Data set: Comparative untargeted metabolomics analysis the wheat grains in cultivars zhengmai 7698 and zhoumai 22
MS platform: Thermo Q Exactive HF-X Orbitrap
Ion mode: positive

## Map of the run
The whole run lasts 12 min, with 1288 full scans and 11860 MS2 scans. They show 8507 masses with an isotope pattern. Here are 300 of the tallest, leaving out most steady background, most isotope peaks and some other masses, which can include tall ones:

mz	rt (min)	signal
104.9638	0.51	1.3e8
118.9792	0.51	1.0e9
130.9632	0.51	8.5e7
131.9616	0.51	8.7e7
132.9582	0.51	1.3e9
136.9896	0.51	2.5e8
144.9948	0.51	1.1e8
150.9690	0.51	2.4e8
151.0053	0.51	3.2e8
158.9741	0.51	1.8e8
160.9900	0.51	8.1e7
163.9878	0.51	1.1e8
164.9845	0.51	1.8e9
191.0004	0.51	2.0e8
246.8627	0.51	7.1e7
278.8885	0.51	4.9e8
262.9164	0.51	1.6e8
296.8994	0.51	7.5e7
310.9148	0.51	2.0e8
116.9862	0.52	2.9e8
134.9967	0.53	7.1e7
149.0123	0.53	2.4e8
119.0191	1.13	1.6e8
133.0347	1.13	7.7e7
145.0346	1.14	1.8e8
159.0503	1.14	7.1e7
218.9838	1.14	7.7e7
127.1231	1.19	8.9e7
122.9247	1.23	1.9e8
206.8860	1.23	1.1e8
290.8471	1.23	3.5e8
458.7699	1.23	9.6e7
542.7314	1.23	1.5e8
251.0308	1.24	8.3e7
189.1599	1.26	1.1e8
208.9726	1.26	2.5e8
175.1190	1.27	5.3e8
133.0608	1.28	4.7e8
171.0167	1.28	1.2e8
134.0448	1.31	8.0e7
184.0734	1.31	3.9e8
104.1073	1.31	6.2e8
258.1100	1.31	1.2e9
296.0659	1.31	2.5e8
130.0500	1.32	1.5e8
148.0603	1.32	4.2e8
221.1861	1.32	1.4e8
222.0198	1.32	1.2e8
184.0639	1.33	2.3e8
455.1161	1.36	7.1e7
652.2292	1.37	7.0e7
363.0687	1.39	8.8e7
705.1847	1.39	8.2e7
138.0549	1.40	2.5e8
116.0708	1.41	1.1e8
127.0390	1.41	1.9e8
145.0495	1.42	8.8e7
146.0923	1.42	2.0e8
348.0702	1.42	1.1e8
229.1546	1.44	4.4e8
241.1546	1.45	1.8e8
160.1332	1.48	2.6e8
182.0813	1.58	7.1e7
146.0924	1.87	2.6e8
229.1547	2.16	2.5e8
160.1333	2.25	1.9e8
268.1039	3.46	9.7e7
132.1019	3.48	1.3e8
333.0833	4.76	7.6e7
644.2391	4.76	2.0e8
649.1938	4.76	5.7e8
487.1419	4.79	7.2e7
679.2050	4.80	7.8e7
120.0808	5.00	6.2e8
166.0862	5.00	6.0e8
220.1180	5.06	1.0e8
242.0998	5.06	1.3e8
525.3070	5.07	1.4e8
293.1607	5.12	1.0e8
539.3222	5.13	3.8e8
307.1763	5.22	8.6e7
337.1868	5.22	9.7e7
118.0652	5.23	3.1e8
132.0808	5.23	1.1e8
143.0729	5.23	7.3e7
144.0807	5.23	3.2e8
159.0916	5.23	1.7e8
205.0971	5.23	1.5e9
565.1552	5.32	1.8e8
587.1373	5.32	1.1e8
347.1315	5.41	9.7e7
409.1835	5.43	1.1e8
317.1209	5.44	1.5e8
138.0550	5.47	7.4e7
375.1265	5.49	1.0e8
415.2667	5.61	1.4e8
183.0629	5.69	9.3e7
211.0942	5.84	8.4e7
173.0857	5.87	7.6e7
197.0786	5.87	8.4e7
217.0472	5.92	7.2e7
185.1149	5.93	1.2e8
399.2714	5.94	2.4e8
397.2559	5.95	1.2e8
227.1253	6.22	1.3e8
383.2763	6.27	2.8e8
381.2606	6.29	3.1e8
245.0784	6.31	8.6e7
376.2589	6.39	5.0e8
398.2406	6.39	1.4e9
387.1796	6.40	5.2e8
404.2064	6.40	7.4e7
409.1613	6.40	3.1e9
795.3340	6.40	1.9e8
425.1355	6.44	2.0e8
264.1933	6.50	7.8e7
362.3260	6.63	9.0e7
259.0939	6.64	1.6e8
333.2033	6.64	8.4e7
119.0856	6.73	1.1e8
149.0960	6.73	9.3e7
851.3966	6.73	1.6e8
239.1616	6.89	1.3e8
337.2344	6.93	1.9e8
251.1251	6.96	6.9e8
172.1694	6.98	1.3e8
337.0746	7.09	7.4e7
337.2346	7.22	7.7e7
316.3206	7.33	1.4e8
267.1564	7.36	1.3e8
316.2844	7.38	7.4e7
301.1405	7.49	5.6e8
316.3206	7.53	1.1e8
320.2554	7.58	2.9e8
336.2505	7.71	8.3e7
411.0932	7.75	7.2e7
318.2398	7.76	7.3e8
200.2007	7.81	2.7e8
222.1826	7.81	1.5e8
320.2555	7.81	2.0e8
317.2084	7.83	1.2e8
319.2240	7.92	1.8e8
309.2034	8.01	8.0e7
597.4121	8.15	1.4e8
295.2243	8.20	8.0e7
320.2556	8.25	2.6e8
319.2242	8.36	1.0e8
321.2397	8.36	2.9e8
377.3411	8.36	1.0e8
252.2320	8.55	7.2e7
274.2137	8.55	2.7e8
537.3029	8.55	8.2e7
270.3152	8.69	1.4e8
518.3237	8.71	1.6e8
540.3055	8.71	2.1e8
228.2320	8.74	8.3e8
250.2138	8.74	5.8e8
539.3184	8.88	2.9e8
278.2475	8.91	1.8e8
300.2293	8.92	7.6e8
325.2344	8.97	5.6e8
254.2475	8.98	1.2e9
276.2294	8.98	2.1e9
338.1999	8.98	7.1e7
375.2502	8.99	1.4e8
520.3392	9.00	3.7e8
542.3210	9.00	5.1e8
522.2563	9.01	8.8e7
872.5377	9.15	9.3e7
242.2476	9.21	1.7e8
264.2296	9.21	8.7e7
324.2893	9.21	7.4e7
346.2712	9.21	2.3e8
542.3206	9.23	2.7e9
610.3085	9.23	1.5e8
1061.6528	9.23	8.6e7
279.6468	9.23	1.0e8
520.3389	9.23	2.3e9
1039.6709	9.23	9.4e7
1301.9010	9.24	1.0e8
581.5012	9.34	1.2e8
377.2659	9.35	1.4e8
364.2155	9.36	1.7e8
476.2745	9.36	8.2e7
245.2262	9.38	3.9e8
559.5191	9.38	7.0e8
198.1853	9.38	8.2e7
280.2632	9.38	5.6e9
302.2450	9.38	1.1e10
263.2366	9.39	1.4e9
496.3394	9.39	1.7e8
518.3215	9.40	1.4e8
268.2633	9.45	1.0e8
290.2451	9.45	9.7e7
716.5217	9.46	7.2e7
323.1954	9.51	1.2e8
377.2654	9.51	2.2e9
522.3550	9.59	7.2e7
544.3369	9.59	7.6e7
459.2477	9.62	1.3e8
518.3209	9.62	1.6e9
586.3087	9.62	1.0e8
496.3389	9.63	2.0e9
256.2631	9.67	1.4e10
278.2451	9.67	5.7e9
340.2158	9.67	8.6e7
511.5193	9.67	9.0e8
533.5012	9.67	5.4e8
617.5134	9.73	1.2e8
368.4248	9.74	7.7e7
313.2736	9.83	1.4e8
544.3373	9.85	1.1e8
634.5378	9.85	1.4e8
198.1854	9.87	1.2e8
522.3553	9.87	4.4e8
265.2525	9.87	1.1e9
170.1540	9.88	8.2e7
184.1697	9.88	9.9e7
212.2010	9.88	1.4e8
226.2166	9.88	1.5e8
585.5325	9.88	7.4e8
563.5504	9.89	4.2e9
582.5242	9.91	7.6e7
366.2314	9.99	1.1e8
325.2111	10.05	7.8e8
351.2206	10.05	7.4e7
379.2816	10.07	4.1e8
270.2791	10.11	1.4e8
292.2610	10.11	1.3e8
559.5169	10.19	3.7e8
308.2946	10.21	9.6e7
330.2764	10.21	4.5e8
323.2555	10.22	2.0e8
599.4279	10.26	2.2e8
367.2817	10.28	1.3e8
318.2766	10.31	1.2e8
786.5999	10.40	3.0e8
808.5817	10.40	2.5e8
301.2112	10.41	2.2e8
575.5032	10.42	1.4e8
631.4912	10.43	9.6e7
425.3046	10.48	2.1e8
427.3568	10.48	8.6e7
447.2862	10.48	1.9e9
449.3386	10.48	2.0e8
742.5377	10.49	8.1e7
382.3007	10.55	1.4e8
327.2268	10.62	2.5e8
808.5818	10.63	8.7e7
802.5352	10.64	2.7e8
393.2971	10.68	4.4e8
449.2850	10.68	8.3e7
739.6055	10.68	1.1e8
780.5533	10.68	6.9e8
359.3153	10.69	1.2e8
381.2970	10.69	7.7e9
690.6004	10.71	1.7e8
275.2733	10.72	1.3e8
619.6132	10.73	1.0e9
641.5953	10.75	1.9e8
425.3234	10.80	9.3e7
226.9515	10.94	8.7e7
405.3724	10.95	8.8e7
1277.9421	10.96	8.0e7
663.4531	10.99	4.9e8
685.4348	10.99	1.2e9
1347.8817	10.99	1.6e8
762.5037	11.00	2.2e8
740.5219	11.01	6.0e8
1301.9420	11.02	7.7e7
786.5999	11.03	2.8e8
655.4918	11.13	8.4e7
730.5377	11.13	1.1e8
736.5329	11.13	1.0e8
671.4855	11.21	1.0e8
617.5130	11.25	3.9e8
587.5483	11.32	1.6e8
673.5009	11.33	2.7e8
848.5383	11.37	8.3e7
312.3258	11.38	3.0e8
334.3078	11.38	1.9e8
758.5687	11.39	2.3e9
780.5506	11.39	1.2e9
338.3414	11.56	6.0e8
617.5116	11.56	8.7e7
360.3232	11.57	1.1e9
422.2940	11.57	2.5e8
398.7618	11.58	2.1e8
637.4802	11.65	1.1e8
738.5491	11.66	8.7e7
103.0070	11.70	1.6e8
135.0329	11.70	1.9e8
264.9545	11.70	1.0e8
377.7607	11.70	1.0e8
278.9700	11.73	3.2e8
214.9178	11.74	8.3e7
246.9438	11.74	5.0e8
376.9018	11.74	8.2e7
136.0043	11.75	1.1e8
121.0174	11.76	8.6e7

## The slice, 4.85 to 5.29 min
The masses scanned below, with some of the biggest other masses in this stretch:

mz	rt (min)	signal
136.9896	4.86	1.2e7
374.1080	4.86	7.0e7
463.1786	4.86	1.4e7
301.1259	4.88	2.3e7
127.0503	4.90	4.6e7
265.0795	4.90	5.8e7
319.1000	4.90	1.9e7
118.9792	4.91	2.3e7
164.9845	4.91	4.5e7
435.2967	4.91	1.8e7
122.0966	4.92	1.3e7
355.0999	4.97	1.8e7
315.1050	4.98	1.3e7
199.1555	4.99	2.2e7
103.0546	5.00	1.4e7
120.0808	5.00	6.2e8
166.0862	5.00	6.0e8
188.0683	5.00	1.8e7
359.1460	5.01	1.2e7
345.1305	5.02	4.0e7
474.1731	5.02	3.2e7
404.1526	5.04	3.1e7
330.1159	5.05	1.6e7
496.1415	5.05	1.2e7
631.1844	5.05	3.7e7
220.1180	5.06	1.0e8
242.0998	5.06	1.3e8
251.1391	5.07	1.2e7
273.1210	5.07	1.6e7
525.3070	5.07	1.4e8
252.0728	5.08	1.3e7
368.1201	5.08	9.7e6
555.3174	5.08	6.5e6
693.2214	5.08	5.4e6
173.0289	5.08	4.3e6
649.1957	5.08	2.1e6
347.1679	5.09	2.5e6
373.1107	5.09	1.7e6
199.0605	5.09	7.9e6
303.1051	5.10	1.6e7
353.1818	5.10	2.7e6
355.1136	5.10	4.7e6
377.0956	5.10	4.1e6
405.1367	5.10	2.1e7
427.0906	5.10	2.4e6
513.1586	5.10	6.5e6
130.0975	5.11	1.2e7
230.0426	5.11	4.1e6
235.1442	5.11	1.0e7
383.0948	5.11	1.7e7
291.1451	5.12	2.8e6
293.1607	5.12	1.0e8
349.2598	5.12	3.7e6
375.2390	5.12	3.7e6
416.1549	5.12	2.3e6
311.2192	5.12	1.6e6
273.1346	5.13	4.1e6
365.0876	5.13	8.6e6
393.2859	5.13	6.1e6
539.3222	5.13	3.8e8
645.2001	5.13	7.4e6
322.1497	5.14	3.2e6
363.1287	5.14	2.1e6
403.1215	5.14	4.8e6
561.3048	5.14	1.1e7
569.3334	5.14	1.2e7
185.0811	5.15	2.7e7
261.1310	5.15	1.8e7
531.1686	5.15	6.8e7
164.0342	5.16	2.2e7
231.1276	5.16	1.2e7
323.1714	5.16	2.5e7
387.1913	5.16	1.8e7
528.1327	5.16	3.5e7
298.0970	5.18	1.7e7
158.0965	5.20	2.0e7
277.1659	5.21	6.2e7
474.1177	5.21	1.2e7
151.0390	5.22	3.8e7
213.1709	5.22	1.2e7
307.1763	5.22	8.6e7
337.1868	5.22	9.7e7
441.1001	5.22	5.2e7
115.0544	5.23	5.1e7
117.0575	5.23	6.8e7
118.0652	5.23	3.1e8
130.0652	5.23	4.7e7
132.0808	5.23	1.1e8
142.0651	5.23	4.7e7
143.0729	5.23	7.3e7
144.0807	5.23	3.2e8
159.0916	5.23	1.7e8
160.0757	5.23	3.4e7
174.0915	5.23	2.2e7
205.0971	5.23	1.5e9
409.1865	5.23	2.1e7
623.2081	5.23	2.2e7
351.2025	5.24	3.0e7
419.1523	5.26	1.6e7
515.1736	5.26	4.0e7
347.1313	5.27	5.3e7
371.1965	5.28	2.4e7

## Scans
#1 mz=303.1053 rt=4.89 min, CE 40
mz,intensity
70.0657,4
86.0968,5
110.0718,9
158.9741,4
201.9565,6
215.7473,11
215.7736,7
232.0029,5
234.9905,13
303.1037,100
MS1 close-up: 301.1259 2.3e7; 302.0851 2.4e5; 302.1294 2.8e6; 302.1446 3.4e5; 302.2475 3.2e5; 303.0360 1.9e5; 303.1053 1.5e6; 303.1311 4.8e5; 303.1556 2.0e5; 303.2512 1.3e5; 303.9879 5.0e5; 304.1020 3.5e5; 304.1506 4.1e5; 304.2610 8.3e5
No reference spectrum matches. No formula scored well. Small ions: 86.0968 C5H12N+, 70.0657 C4H8N+.

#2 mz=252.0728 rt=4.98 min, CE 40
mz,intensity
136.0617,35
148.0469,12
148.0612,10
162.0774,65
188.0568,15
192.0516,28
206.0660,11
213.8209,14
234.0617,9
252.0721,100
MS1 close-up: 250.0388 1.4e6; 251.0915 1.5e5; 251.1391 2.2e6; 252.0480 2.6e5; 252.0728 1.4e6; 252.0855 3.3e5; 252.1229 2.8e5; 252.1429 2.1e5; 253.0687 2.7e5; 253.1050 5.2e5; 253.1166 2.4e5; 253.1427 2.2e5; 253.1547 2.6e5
Ion formula C9H10N5O4+; adduct and structure open. Estimated probability 1.00. Class: Carboxylic acids and derivatives.
Assigned peaks:
- m/z 162.0774 C7H8N5+ (loss of C2H2O4)
- m/z 188.0568 C8H6N5O+ (loss of CH2O2 + H2O)
- m/z 192.0516 C7H6N5O2+ (loss of C2H4O2)
- m/z 234.0617 C9H8N5O3+ (loss of H2O)
- m/z 252.0721 C9H10N5O4+ precursor

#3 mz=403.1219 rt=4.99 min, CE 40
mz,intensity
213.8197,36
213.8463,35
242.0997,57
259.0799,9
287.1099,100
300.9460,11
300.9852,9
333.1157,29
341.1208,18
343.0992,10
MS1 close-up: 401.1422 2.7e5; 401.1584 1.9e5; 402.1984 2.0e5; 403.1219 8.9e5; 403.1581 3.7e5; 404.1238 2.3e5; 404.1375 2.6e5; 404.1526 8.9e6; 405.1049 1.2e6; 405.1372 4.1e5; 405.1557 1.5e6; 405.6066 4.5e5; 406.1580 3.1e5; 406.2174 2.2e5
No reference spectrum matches. No formula scored well.

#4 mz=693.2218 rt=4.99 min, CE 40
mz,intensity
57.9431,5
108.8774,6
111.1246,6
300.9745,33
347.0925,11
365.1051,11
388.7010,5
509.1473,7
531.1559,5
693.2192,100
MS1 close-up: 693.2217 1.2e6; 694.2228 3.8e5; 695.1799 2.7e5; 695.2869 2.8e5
Ion formula probably C27H42NaO19+.

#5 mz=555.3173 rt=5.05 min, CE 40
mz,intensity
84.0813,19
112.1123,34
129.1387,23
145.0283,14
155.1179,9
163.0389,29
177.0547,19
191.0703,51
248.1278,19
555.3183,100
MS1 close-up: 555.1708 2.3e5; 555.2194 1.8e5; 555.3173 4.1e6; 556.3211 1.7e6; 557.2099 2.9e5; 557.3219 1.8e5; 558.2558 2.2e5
C30H43N4O6+; most likely C30H42N4O6 as [M+H]+. No structure assigned. Estimated probability 0.98.
Assigned peaks:
- m/z 84.0813 C5H10N+
- m/z 112.1123 C7H14N+
- m/z 129.1387 C7H17N2+
- m/z 145.0283 C9H5O2+
- m/z 155.1179 C8H15N2O+
- m/z 163.0389 C9H7O3+
- m/z 177.0547 C10H9O3+
- m/z 191.0703 C11H11O3+
- m/z 555.3183 C30H43N4O6+ precursor

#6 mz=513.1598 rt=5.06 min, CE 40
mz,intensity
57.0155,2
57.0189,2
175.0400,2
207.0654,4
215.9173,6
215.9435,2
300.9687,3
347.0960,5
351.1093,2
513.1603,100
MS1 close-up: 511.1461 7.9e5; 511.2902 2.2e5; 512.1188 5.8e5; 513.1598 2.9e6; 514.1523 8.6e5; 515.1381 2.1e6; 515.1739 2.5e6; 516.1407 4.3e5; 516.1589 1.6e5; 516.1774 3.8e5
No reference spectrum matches. No formula scored well. Neutral losses: C6H10O5 to 351.1093.

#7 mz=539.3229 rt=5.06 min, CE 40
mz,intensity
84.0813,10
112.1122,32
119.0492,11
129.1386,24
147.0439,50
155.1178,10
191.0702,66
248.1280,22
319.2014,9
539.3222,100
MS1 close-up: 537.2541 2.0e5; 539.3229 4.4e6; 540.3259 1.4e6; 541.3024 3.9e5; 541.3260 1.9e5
C30H43N4O5+; most likely C30H42N4O5 as [M+H]+. No structure assigned. Estimated probability 0.95.
Assigned peaks:
- m/z 84.0813 C5H10N+
- m/z 112.1122 C7H14N+
- m/z 119.0492 C8H7O+
- m/z 129.1386 C7H17N2+
- m/z 147.0439 C9H7O2+
- m/z 155.1178 C8H15N2O+
- m/z 191.0702 C11H11O3+
- m/z 248.1280 C14H18NO3+
- m/z 319.2014 C18H27N2O3+
- m/z 539.3222 C30H43N4O5+ precursor
Structure candidates for C30H42N4O5 [M+H]+, most likely first:
- COc1ccc(C=CC(=O)N2CCCCNCCCNC(c3ccc(O)cc3)CC(=O)NCCC2)cc1OC (in silico): 13%
- something else: 87%

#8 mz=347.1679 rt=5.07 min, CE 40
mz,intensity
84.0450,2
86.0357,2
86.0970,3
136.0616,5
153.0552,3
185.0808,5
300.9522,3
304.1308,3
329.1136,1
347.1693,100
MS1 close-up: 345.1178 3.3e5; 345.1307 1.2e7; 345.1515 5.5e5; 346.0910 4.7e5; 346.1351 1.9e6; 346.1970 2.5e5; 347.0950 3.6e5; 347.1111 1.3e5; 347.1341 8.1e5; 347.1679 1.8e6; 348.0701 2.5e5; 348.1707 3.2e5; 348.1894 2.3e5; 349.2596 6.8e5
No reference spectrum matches. No formula scored well. Small ions: 153.0552 C8H9O3+, 86.0970 C5H12N+, 84.0450 C4H6NO+.

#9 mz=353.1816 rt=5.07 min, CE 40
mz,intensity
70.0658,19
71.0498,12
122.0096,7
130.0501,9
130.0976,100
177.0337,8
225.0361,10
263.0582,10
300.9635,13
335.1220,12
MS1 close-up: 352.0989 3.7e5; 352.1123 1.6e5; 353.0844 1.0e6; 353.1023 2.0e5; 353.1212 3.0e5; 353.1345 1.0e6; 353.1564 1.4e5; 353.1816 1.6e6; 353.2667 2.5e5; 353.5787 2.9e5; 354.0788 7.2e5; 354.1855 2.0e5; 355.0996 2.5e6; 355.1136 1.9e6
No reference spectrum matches. Tentative formulas, best first: C16H25N4O5+, score 0.22. Small ions: 130.0976 C5H12N3O+, 130.0501 C5H8NO3+, 71.0498 C4H7O+, 70.0658 C4H8N+. The spectrum may be mixed.

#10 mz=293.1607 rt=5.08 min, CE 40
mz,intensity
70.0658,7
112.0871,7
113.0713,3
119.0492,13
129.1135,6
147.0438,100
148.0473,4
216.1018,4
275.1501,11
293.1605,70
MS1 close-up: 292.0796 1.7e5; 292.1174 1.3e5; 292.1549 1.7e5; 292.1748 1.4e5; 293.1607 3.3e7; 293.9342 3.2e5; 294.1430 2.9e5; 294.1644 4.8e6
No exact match. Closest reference: Coumaroyl agmatine, NC(N)=NCCCCNC(=O)C=Cc1ccc(O)cc1 ([M+H]+ 277.1659), shifted by +15.9949 (+O). Formula C14H20N4O3, [M+H]+. Most simply an extra oxygen (hydroxylated or oxidized form), position undetermined. The formula is firmer than the structure.
Assigned peaks:
- m/z 119.0492 C8H7O+
- m/z 147.0438 C9H7O2+
- m/z 293.1605 C14H21N4O3+ precursor

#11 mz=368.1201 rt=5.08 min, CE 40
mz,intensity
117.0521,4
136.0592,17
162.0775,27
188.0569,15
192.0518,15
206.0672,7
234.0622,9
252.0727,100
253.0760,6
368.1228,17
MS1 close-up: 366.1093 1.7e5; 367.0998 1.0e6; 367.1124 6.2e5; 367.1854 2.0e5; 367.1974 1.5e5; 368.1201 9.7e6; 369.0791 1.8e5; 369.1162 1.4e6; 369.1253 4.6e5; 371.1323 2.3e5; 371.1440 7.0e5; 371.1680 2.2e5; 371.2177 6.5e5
C14H18N5O7+; most likely C14H17N5O7 as [M+H]+. No structure assigned. Estimated probability 1.00. Class: Purine nucleosides.
Assigned peaks:
- m/z 188.0569 C8H6N5O+
- m/z 206.0672 C8H8N5O2+
- m/z 252.0727 C9H10N5O4+
- m/z 368.1228 C14H18N5O7+ precursor
Structure candidates for C14H17N5O7 [M+H]+, most likely first:
- O=C(O)CC(Nc1ncnc2c1ncn2C1CC(O)C(CO)O1)C(=O)O (in silico): 21%
- something else: 79%

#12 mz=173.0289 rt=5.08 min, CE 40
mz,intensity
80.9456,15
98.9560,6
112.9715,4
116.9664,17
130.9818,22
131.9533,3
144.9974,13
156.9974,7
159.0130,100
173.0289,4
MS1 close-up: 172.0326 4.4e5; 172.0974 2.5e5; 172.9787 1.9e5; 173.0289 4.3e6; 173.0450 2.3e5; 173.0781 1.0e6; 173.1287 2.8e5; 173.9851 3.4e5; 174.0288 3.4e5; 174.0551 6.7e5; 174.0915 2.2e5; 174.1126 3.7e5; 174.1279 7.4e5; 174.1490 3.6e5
Probably not a sample metabolite as such: magnesium adduct ion, MgC4H6N4ONa+. Estimated probability 0.83.

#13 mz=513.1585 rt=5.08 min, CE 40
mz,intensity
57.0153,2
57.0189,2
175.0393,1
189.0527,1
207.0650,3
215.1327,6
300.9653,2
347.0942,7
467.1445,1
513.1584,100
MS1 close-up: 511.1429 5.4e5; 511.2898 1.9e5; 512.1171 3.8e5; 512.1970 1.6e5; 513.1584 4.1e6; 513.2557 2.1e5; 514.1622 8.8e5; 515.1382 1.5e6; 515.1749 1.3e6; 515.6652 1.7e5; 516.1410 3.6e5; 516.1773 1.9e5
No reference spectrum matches. No formula scored well. Neutral losses: C12H20O10 to 189.0527.

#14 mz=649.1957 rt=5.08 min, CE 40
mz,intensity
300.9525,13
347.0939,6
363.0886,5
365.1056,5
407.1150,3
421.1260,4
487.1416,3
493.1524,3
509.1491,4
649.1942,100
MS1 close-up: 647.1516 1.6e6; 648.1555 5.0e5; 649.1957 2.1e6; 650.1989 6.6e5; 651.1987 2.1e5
[M+Na]+ of C25H38O18; a weak lead is COc1cc(OC2OC(COC3OC(COC4OC(CO)C(O)C(O)C4O)C(O)C(O)C3O)C(O)C(O)C2O)ccc1O or something close to it. Estimated probability 0.51.
Assigned peaks:
- m/z 347.0939 C21H15O5+
- m/z 365.1056 C12H22NaO11+
- m/z 487.1416 C19H28NaO13+
- m/z 493.1524 C18H30NaO14+
- m/z 649.1942 C25H38NaO18+ precursor

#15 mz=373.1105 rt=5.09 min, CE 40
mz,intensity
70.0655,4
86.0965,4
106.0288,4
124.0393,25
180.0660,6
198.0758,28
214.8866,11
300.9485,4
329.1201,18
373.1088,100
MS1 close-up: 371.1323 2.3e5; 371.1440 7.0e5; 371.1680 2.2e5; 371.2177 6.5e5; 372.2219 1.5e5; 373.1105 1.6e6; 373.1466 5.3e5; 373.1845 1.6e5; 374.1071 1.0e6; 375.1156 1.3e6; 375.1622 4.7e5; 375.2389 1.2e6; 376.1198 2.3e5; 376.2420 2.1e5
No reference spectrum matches. No formula scored well. Small ions: 86.0965 C5H12N+, 70.0655 C4H8N+.

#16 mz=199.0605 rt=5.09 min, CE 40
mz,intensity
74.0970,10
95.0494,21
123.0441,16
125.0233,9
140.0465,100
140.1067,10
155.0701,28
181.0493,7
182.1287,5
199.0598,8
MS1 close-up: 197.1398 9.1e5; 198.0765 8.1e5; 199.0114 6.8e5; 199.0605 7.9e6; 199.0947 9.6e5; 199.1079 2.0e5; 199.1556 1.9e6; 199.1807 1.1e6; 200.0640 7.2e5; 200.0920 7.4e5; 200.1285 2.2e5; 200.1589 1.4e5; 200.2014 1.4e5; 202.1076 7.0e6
[M+H]+ of C9H10O5, probably Syringic acid, COc1cc(C(=O)O)cc(OC)c1O. Estimated probability 0.79. Class: Benzene and substituted derivatives.
Assigned peaks:
- m/z 95.0494 C6H7O+
- m/z 123.0441 C7H7O2+ (loss of C2H4O3)
- m/z 125.0233 C6H5O3+ (loss of C3H6O2)
- m/z 140.0465 C7H8O3+•
- m/z 155.0701 C8H11O3+ (loss of CO2)
- m/z 181.0493 C9H9O4+ (loss of H2O)
- m/z 199.0598 C9H11O5+ precursor
Structure candidates for C9H10O5 [M+H]+, most likely first:
- Syringic acid, COc1cc(C(=O)O)cc(OC)c1O: 79%
- something else: 21%

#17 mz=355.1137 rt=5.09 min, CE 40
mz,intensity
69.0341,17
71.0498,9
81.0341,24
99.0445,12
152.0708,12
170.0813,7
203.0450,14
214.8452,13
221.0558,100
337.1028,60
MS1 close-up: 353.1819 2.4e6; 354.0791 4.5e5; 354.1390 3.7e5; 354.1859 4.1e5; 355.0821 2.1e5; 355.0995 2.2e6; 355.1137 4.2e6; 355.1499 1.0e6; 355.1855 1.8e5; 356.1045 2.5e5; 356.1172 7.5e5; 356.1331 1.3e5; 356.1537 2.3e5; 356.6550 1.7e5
C15H19N2O8+; most likely C15H18N2O8 as [M+H]+. No structure assigned. Estimated probability 0.93.
Assigned peaks:
- m/z 69.0341 C4H5O+
- m/z 71.0498 C4H7O+
- m/z 81.0341 C5H5O+
- m/z 99.0445 C5H7O2+
- m/z 152.0708 C8H10NO2+
- m/z 170.0813 C8H12NO3+
- m/z 203.0450 C10H7N2O3+
- m/z 221.0558 C10H9N2O4+
- m/z 337.1028 C15H17N2O7+ (loss of H2O)

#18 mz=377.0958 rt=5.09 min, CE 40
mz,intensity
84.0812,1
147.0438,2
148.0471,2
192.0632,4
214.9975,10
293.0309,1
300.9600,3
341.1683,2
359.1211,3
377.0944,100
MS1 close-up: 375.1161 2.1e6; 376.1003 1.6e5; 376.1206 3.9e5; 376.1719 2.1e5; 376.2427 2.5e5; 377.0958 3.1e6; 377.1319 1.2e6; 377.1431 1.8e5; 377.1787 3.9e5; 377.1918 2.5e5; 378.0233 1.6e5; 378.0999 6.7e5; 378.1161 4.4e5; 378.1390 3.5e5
Appears at about the same time as scan 17, and together they fit one molecule, C15H18N2O8, as [M+H]+ there and [M+Na]+ here. That would make the ion C15H18N2NaO8+.
Assigned peaks:
- m/z 84.0812 C5H10N+
- m/z 147.0438 C9H7O2+
- m/z 192.0632 C8H11NNaO3+
- m/z 293.0309 C13H9O8+
- m/z 377.0944 C15H18N2NaO8+ precursor

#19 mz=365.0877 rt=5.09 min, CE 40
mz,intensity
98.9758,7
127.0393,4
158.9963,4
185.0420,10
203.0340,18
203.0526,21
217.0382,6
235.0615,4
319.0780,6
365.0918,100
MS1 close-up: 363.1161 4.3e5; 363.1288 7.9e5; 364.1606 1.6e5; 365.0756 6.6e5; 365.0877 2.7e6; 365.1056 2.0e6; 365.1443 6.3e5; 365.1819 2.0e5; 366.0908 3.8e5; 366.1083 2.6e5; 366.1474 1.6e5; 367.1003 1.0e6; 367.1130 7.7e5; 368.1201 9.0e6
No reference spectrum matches. No formula scored well. Small ions: 127.0393 C6H7O3+. The spectrum may be mixed.

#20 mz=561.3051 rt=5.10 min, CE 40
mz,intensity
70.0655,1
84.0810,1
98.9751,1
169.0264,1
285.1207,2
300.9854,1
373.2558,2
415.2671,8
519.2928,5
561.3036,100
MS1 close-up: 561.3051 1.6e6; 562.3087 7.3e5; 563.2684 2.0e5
Appears at about the same time as scan 7, and together they fit one molecule, C30H42N4O5, as [M+H]+ there and [M+Na]+ here. The ion is then C30H42N4NaO5+.
Assigned peaks:
- m/z 70.0655 C4H8N+
- m/z 84.0810 C5H10N+
- m/z 169.0264 C9H6NaO2+
- m/z 415.2671 C21H36N4NaO3+
- m/z 561.3036 C30H42N4NaO5+ precursor

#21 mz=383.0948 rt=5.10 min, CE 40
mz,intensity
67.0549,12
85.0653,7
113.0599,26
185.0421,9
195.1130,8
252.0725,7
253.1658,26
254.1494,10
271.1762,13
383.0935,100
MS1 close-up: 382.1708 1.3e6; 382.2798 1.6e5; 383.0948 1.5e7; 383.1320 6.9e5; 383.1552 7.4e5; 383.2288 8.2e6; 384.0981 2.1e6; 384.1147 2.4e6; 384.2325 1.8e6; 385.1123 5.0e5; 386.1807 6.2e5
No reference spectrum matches. No formula scored well. Small ions: 113.0599 C6H9O2+, 85.0653 C5H9O+, 67.0549 C5H7+.

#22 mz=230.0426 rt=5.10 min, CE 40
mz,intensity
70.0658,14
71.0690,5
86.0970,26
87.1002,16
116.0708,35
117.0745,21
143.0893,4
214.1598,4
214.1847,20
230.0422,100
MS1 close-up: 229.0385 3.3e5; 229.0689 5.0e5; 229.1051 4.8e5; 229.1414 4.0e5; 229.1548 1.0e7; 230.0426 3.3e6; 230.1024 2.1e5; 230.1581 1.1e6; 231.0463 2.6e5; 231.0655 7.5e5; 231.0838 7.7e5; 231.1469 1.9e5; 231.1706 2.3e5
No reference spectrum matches. No formula scored well. Small ions: 116.0708 C5H10NO2+, 70.0658 C4H8N+.

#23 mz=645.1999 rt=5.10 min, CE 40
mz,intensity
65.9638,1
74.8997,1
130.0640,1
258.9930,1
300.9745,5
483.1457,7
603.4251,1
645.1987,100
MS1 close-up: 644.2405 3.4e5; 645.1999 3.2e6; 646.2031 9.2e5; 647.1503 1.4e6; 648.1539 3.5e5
Ion formula probably C26H38NaO17+. This scan alone may not settle the call.

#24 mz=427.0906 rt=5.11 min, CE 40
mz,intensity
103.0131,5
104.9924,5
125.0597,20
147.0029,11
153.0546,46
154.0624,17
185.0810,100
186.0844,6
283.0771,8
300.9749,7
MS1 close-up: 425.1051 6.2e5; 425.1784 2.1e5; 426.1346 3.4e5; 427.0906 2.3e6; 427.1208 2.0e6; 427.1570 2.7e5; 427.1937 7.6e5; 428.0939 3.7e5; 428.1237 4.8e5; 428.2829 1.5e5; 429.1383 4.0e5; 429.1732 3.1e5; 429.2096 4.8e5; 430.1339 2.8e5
Ion formula probably C15H23O12S+. Estimated probability 0.68. The spectrum may be mixed.
Assigned peaks:
- m/z 125.0597 C7H9O2+
- m/z 153.0546 C8H9O3+
- m/z 154.0624 C8H10O3+•
- m/z 185.0810 C9H13O4+
Structure candidates for C15H22O12S [M+H]+, most likely first:
- COc1cc(OC2OC(COS(=O)(=O)O)C(O)C(O)C2O)cc(OC)c1OC: 9%
- COc1cc(OC2OC(CO)C(OS(=O)(=O)O)C(O)C2O)cc(OC)c1OC (in silico): 3%
- something else: 88%

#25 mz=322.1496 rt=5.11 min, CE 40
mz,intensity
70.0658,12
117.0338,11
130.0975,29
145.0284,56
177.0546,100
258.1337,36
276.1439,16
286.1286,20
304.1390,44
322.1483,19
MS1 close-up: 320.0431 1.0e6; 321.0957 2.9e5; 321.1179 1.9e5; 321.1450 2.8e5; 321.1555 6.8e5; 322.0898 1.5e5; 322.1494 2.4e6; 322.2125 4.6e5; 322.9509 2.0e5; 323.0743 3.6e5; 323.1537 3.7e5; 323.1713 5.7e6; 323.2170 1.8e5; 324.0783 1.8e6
C13H24NO8+; most likely C13H23NO8 as [M+H]+. No structure assigned. Estimated probability 0.89.
Assigned peaks:
- m/z 70.0658 C4H8N+
- m/z 117.0338 C8H5O+
- m/z 145.0284 C9H5O2+
- m/z 177.0546 C10H9O3+
- m/z 258.1337 C12H20NO5+ (loss of CH2O2 + H2O)
- m/z 276.1439 C12H22NO6+ (loss of CH2O2)
- m/z 286.1286 C13H20NO6+ (loss of 2 H2O)
- m/z 304.1390 C13H22NO7+ (loss of H2O)
- m/z 322.1483 C13H24NO8+ precursor

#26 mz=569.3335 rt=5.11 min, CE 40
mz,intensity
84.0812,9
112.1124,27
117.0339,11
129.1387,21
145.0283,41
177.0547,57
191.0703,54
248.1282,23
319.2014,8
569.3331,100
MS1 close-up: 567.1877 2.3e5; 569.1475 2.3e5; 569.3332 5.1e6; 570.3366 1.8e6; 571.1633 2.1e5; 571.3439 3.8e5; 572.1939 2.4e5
C31H45N4O6+; most likely C31H44N4O6 as [M+H]+. No structure assigned. Estimated probability 0.93. Class: Cinnamic acids and derivatives.
Assigned peaks:
- m/z 84.0812 C5H10N+
- m/z 112.1124 C7H14N+
- m/z 117.0339 C8H5O+
- m/z 129.1387 C7H17N2+
- m/z 145.0283 C9H5O2+
- m/z 177.0547 C10H9O3+
- m/z 191.0703 C11H11O3+
- m/z 248.1282 C14H18NO3+
- m/z 319.2014 C18H27N2O3+
- m/z 569.3331 C31H45N4O6+ precursor
Structure candidates for C31H44N4O6 [M+H]+, most likely first:
- COc1cc(C=CC(=O)N(CCCN)CCCCNCCCNC(=O)C=Cc2ccc(OC)c(OC)c2)ccc1O (in silico): 6%
- COc1cc(C=CC(=O)N(CCCN)CCCCN(CCCN)C(=O)C=Cc2ccc(OC)c(OC)c2)ccc1O (in silico): 5%
- something else: 89%

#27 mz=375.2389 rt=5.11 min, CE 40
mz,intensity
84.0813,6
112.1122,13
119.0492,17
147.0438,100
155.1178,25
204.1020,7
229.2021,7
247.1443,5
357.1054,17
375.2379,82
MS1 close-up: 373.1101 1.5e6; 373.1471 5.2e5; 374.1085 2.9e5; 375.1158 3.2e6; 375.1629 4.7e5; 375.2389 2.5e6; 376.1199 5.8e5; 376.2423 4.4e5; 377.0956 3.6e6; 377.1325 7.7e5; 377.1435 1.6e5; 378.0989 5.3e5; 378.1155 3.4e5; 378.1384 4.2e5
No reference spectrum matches. Tentative formulas, best first: C20H31N4O3+, score 0.91. If right, neutral C20H30N4O3, [M+H]+. Assuming C20H31N4O3+: assigned product ions: 247.1443 C14H19N2O2+, 229.2021 C11H25N4O+, 204.1020 C12H14NO2+, 155.1178 C8H15N2O+, 147.0438 C9H7O2+, 119.0492 C8H7O+, 112.1122 C7H14N+, 84.0813 C5H10N+. The spectrum may be mixed.

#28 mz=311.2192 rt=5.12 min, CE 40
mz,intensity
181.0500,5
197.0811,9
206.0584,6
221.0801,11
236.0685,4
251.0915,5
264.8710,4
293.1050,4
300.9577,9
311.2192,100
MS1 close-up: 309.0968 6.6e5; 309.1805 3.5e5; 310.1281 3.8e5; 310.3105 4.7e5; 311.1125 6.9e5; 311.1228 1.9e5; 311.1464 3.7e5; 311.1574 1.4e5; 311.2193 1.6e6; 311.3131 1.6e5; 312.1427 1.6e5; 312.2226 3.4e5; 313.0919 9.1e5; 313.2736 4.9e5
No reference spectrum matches. No formula scored well.

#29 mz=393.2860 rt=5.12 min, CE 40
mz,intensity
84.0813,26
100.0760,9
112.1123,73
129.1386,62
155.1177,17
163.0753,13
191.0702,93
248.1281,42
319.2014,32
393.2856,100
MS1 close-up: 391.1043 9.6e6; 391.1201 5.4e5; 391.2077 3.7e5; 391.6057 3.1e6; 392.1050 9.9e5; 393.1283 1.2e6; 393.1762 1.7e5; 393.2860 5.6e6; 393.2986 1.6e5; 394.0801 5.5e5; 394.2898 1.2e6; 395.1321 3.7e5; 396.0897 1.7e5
C21H37N4O3+; most likely C21H36N4O3 as [M+H]+. No structure assigned. Estimated probability 0.94.
Assigned peaks:
- m/z 84.0813 C5H10N+
- m/z 100.0760 C5H10NO+
- m/z 112.1123 C7H14N+
- m/z 129.1386 C7H17N2+
- m/z 155.1177 C8H15N2O+
- m/z 163.0753 C10H11O2+
- m/z 191.0702 C11H11O3+
- m/z 248.1281 C14H18NO3+
- m/z 319.2014 C18H27N2O3+ (loss of C3H10N2)
- m/z 393.2856 C21H37N4O3+ precursor
Structure candidates for C21H36N4O3 [M+H]+, most likely first:
- COc1ccc(C=CC(=O)NCCCNCCCCNCCCN)cc1OC (in silico): 15%
- something else: 85%

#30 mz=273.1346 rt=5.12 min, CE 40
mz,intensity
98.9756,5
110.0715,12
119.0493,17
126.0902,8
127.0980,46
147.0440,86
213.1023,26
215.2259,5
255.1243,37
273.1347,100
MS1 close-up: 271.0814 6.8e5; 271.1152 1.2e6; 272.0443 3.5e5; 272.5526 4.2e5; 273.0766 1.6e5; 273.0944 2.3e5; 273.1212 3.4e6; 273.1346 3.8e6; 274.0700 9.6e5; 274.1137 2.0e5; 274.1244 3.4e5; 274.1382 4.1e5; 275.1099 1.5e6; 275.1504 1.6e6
C14H17N4O2+; most likely C14H16N4O2 as [M+H]+. No structure assigned. Estimated probability 0.95. Class: Cinnamic acids and derivatives.
Assigned peaks:
- m/z 110.0715 C5H8N3+
- m/z 119.0493 C8H7O+
- m/z 127.0980 C5H11N4+
- m/z 147.0440 C9H7O2+
- m/z 213.1023 C13H13N2O+ (loss of CH4N2O)
- m/z 255.1243 C14H15N4O+ (loss of H2O)
- m/z 273.1347 C14H17N4O2+ precursor

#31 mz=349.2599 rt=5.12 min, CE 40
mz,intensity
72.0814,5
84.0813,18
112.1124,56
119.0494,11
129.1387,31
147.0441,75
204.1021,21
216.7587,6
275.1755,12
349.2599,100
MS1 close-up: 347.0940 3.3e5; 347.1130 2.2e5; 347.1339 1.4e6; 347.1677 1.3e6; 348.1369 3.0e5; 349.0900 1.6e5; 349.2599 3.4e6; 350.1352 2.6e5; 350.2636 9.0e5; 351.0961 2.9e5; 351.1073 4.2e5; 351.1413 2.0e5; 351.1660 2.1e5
C19H33N4O2+; most likely C19H32N4O2 as [M+H]+. No structure assigned. Estimated probability 0.97.
Assigned peaks:
- m/z 72.0814 C4H10N+
- m/z 84.0813 C5H10N+
- m/z 112.1124 C7H14N+
- m/z 119.0494 C8H7O+
- m/z 129.1387 C7H17N2+
- m/z 147.0441 C9H7O2+
- m/z 204.1021 C12H14NO2+
- m/z 275.1755 C16H23N2O2+ (loss of C3H10N2)
- m/z 349.2599 C19H33N4O2+ precursor
Structure candidates for C19H32N4O2 [M+H]+, most likely first:
- NCCCNCCCCNCCCNC(=O)C=Cc1ccc(O)cc1 (in silico): 19%
- NCCCNCCCCNCCCNC(=O)C=Cc1cccc(O)c1: 13%
- something else: 68%

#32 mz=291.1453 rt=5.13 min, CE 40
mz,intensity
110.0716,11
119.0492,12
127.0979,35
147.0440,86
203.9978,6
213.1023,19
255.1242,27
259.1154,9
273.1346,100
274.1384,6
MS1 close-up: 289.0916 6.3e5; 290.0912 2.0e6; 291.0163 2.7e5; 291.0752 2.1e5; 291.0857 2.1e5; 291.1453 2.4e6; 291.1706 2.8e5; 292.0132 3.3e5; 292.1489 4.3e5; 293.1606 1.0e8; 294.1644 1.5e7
Ion formula probably C14H19N4O3+. Estimated probability 0.74.
Assigned peaks:
- m/z 110.0716 C5H8N3+
- m/z 119.0492 C8H7O+
- m/z 127.0979 C5H11N4+
- m/z 147.0440 C9H7O2+
- m/z 213.1023 C13H13N2O+ (loss of CH6N2O2)
- m/z 255.1242 C14H15N4O+ (loss of 2 H2O)
- m/z 273.1346 C14H17N4O2+ (loss of H2O)

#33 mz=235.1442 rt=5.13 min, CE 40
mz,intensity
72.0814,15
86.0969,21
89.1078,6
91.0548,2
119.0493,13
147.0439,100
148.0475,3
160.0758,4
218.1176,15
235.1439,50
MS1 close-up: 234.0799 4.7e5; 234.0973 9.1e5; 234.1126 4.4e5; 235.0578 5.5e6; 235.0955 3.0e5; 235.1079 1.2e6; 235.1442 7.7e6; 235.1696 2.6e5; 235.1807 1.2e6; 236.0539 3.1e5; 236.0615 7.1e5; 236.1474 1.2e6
[M+H]+ of C13H18N2O2. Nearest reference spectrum Coumaroyl putrescin, O=C(C=Cc1ccc(O)cc1)NCCCCN; the fit is partial, so an isomer is as likely. Compound class: Phenylpropanoids and polyketides > Cinnamic acids and derivatives.
Assigned peaks:
- m/z 89.1078 C4H13N2+
- m/z 91.0548 C7H7+
- m/z 119.0493 C8H7O+
- m/z 147.0439 C9H7O2+ (loss of C4H12N2)
- m/z 218.1176 C13H16NO2+ (loss of NH3)
- m/z 235.1439 C13H19N2O2+ precursor

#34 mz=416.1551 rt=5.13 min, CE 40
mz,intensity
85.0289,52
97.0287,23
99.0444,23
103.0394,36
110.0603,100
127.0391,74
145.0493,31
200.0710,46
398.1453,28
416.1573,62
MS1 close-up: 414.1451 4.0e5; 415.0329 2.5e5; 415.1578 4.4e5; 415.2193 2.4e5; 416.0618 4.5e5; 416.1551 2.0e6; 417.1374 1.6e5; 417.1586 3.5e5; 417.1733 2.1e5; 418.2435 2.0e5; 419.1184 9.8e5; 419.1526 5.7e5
C18H26NO10+; most likely C18H25NO10 as [M+H]+. No structure assigned. Estimated probability 0.98. Class: Saccharolipids.
Assigned peaks:
- m/z 85.0289 C4H5O2+
- m/z 97.0287 C5H5O2+
- m/z 99.0444 C5H7O2+
- m/z 103.0394 C4H7O3+
- m/z 110.0603 C6H8NO+
- m/z 127.0391 C6H7O3+
- m/z 145.0493 C6H9O4+
- m/z 200.0710 C12H10NO2+
- m/z 398.1453 C18H24NO9+ (loss of H2O)
- m/z 416.1573 C18H26NO10+ precursor
Structure candidates for C18H25NO10 [M+H]+, most likely first:
- CC(O)(CC(=O)O)CC(=O)OCC1OC(Oc2ccc(N)cc2)C(O)C(O)C1O (in silico): 10%
- something else: 90%

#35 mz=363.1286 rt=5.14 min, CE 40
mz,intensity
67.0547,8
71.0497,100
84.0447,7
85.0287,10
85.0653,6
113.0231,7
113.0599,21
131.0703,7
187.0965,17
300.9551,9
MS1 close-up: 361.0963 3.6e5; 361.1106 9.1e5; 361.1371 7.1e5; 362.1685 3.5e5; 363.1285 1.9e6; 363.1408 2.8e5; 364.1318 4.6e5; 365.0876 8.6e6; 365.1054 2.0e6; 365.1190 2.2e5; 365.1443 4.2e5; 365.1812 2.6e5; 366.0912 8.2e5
Ion formula probably C15H23O10+. Estimated probability 0.65.
Assigned peaks:
- m/z 67.0547 C5H7+
- m/z 71.0497 C4H7O+
- m/z 85.0287 C4H5O2+
- m/z 85.0653 C5H9O+
- m/z 113.0231 C5H5O3+
- m/z 113.0599 C6H9O2+
- m/z 131.0703 C6H11O3+
- m/z 187.0965 C9H15O4+

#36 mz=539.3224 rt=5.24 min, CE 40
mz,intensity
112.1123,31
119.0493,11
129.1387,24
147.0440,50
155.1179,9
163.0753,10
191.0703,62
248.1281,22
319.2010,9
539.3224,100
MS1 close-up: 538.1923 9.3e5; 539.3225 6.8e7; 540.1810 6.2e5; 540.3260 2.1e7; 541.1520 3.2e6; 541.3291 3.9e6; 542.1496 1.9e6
C30H43N4O5+; most likely C30H42N4O5 as [M+H]+. No structure assigned. Estimated probability 0.95.
Assigned peaks:
- m/z 112.1123 C7H14N+
- m/z 119.0493 C8H7O+
- m/z 129.1387 C7H17N2+
- m/z 147.0440 C9H7O2+
- m/z 155.1179 C8H15N2O+
- m/z 163.0753 C10H11O2+
- m/z 191.0703 C11H11O3+
- m/z 248.1281 C14H18NO3+
- m/z 319.2010 C18H27N2O3+
- m/z 539.3224 C30H43N4O5+ precursor
Structure candidates for C30H42N4O5 [M+H]+, most likely first:
- COc1ccc(C=CC(=O)N2CCCCNCCCNC(c3ccc(O)cc3)CC(=O)NCCC2)cc1OC (in silico): 13%
- something else: 87%

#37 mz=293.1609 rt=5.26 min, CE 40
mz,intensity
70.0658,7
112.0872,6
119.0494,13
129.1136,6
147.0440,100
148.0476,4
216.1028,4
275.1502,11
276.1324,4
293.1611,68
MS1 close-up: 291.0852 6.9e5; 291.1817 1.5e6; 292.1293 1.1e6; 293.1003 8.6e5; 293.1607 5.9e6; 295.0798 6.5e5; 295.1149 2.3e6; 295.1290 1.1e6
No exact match. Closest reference: Coumaroyl agmatine, NC(N)=NCCCCNC(=O)C=Cc1ccc(O)cc1 ([M+H]+ 277.1659), shifted by +15.9949 (+O). Ion C14H21N4O3+, neutral C14H20N4O3. The scaffold is a hypothesis.
Assigned peaks:
- m/z 119.0494 C8H7O+
- m/z 147.0440 C9H7O2+
- m/z 293.1611 C14H21N4O3+ precursor

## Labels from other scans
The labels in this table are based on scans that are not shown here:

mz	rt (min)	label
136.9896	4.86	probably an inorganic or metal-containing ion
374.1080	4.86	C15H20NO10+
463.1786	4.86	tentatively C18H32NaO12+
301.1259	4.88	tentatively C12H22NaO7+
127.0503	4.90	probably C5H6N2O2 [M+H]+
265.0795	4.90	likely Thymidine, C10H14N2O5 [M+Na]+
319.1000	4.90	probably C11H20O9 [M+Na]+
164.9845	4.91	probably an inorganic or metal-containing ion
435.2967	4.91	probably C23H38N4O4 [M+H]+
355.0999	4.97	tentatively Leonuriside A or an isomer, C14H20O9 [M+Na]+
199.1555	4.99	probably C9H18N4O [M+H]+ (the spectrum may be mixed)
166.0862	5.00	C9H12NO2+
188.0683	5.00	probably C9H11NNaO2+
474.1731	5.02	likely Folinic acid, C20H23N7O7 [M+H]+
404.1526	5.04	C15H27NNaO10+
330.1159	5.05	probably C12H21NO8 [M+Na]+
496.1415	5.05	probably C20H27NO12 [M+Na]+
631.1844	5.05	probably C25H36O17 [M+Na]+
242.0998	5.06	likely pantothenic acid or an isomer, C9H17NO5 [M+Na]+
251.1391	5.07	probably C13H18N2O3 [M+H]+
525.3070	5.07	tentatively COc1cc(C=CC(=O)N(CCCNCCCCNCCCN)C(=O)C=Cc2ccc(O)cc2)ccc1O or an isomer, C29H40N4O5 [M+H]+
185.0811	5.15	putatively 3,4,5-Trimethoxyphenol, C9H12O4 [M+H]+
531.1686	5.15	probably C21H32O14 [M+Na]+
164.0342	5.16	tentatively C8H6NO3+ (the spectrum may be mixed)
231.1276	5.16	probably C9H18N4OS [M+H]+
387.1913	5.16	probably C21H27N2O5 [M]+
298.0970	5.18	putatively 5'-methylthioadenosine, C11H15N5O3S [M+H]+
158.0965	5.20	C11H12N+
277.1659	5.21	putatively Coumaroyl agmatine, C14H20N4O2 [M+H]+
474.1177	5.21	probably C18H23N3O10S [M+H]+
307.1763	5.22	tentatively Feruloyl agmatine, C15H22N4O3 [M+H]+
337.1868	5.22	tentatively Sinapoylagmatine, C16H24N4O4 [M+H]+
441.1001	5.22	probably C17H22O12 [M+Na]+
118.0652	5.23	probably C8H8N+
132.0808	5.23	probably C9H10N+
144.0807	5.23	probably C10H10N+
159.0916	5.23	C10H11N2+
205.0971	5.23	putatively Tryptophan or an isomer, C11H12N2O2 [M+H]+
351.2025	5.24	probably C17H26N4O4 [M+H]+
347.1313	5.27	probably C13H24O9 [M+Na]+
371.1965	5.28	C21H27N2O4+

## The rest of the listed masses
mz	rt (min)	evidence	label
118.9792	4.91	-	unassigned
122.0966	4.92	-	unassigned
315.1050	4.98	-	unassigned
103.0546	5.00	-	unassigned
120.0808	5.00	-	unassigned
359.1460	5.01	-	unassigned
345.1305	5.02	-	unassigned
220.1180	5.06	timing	probably [M+H]+ of the molecule that gives 242.0998 (likely pantothenic acid or an isomer)
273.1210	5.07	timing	probably [M+Na]+ of the molecule that gives 251.1391 (C13H18N2O3)
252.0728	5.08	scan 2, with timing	C9H10N5O4+, probably an in-source fragment of the molecule that gives 368.1201 (C14H17N5O7)
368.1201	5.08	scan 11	probably C14H17N5O7 [M+H]+
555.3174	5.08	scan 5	probably C30H42N4O6 [M+H]+
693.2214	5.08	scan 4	tentatively C27H42NaO19+
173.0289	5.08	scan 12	probably a magnesium adduct ion
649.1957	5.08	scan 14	tentatively COc1cc(OC2OC(COC3OC(COC4OC(CO)C(O)C(O)C4O)C(O)C(O)C3O)C(O)C(O)C2O)ccc1O or an isomer, C25H38O18 [M+Na]+
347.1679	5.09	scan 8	unassigned
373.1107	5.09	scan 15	unassigned
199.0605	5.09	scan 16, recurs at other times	likely Syringic acid, C9H10O5 [M+H]+ (perhaps background, or a peak's tail)
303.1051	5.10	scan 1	unassigned
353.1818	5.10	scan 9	unassigned
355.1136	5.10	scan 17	probably C15H18N2O8 [M+H]+
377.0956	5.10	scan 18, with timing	probably [M+Na]+ of the molecule that gives 355.1136 (C15H18N2O8)
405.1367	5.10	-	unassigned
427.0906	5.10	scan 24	tentatively C15H23O12S+ (the spectrum may be mixed)
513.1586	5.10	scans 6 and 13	unassigned
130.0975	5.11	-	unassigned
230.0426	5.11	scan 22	unassigned
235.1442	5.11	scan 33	tentatively Coumaroyl putrescin or an isomer, C13H18N2O2 [M+H]+
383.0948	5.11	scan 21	unassigned
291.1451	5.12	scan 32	tentatively C14H19N4O3+
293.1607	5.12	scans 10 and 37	probably C14H20N4O3 [M+H]+
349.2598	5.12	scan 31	probably C19H32N4O2 [M+H]+
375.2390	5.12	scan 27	unassigned
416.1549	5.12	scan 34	probably C18H25NO10 [M+H]+
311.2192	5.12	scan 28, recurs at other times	unassigned (perhaps background, or a peak's tail)
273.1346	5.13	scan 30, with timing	C14H17N4O2+, probably an in-source fragment of the molecule that gives 291.1451 (tentatively C14H19N4O3+)
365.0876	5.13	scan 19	unassigned
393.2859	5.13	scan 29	probably C21H36N4O3 [M+H]+
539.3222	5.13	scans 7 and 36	probably C30H42N4O5 [M+H]+
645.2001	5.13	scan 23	tentatively C26H38NaO17+
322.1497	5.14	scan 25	probably C13H23NO8 [M+H]+
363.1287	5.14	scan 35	tentatively C15H23O10+
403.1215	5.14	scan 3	unassigned
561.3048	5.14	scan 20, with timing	probably [M+Na]+ of the molecule that gives 539.3222 (C30H42N4O5)
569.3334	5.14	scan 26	probably C31H44N4O6 [M+H]+
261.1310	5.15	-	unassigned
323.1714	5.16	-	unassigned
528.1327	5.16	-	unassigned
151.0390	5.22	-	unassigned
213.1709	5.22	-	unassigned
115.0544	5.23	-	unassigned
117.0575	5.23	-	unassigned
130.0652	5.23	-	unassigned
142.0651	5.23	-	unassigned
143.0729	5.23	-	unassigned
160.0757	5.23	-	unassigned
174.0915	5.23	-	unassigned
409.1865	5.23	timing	probably [2M+H]+ of the molecule that gives 205.0971 (putatively Tryptophan or an isomer)
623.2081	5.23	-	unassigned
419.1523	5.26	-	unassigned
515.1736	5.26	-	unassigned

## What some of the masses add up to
- At 5.06 min, 2 masses probably come from one molecule, likely pantothenic acid or an isomer (C9H17NO5): 242.0998 [M+Na]+ and 220.1180 [M+H]+.
- At 5.07 min, 2 masses probably come from one molecule, C13H18N2O3: 251.1391 [M+H]+ and 273.1210 [M+Na]+.
- At 5.08 min, 2 masses probably come from one molecule, C14H17N5O7: 368.1201 [M+H]+ and 252.0728 fragment.
- At 5.10 min, 2 masses probably come from one molecule, C15H18N2O8: 355.1136 [M+H]+ and 377.0956 [M+Na]+.
- At 5.13 min, 2 masses probably come from one molecule, C30H42N4O5: 539.3222 [M+H]+ and 561.3048 [M+Na]+.
- At 5.23 min, 2 masses probably come from one molecule, putatively Tryptophan or an isomer (C11H12N2O2): 205.0971 [M+H]+ and 409.1865 [2M+H]+.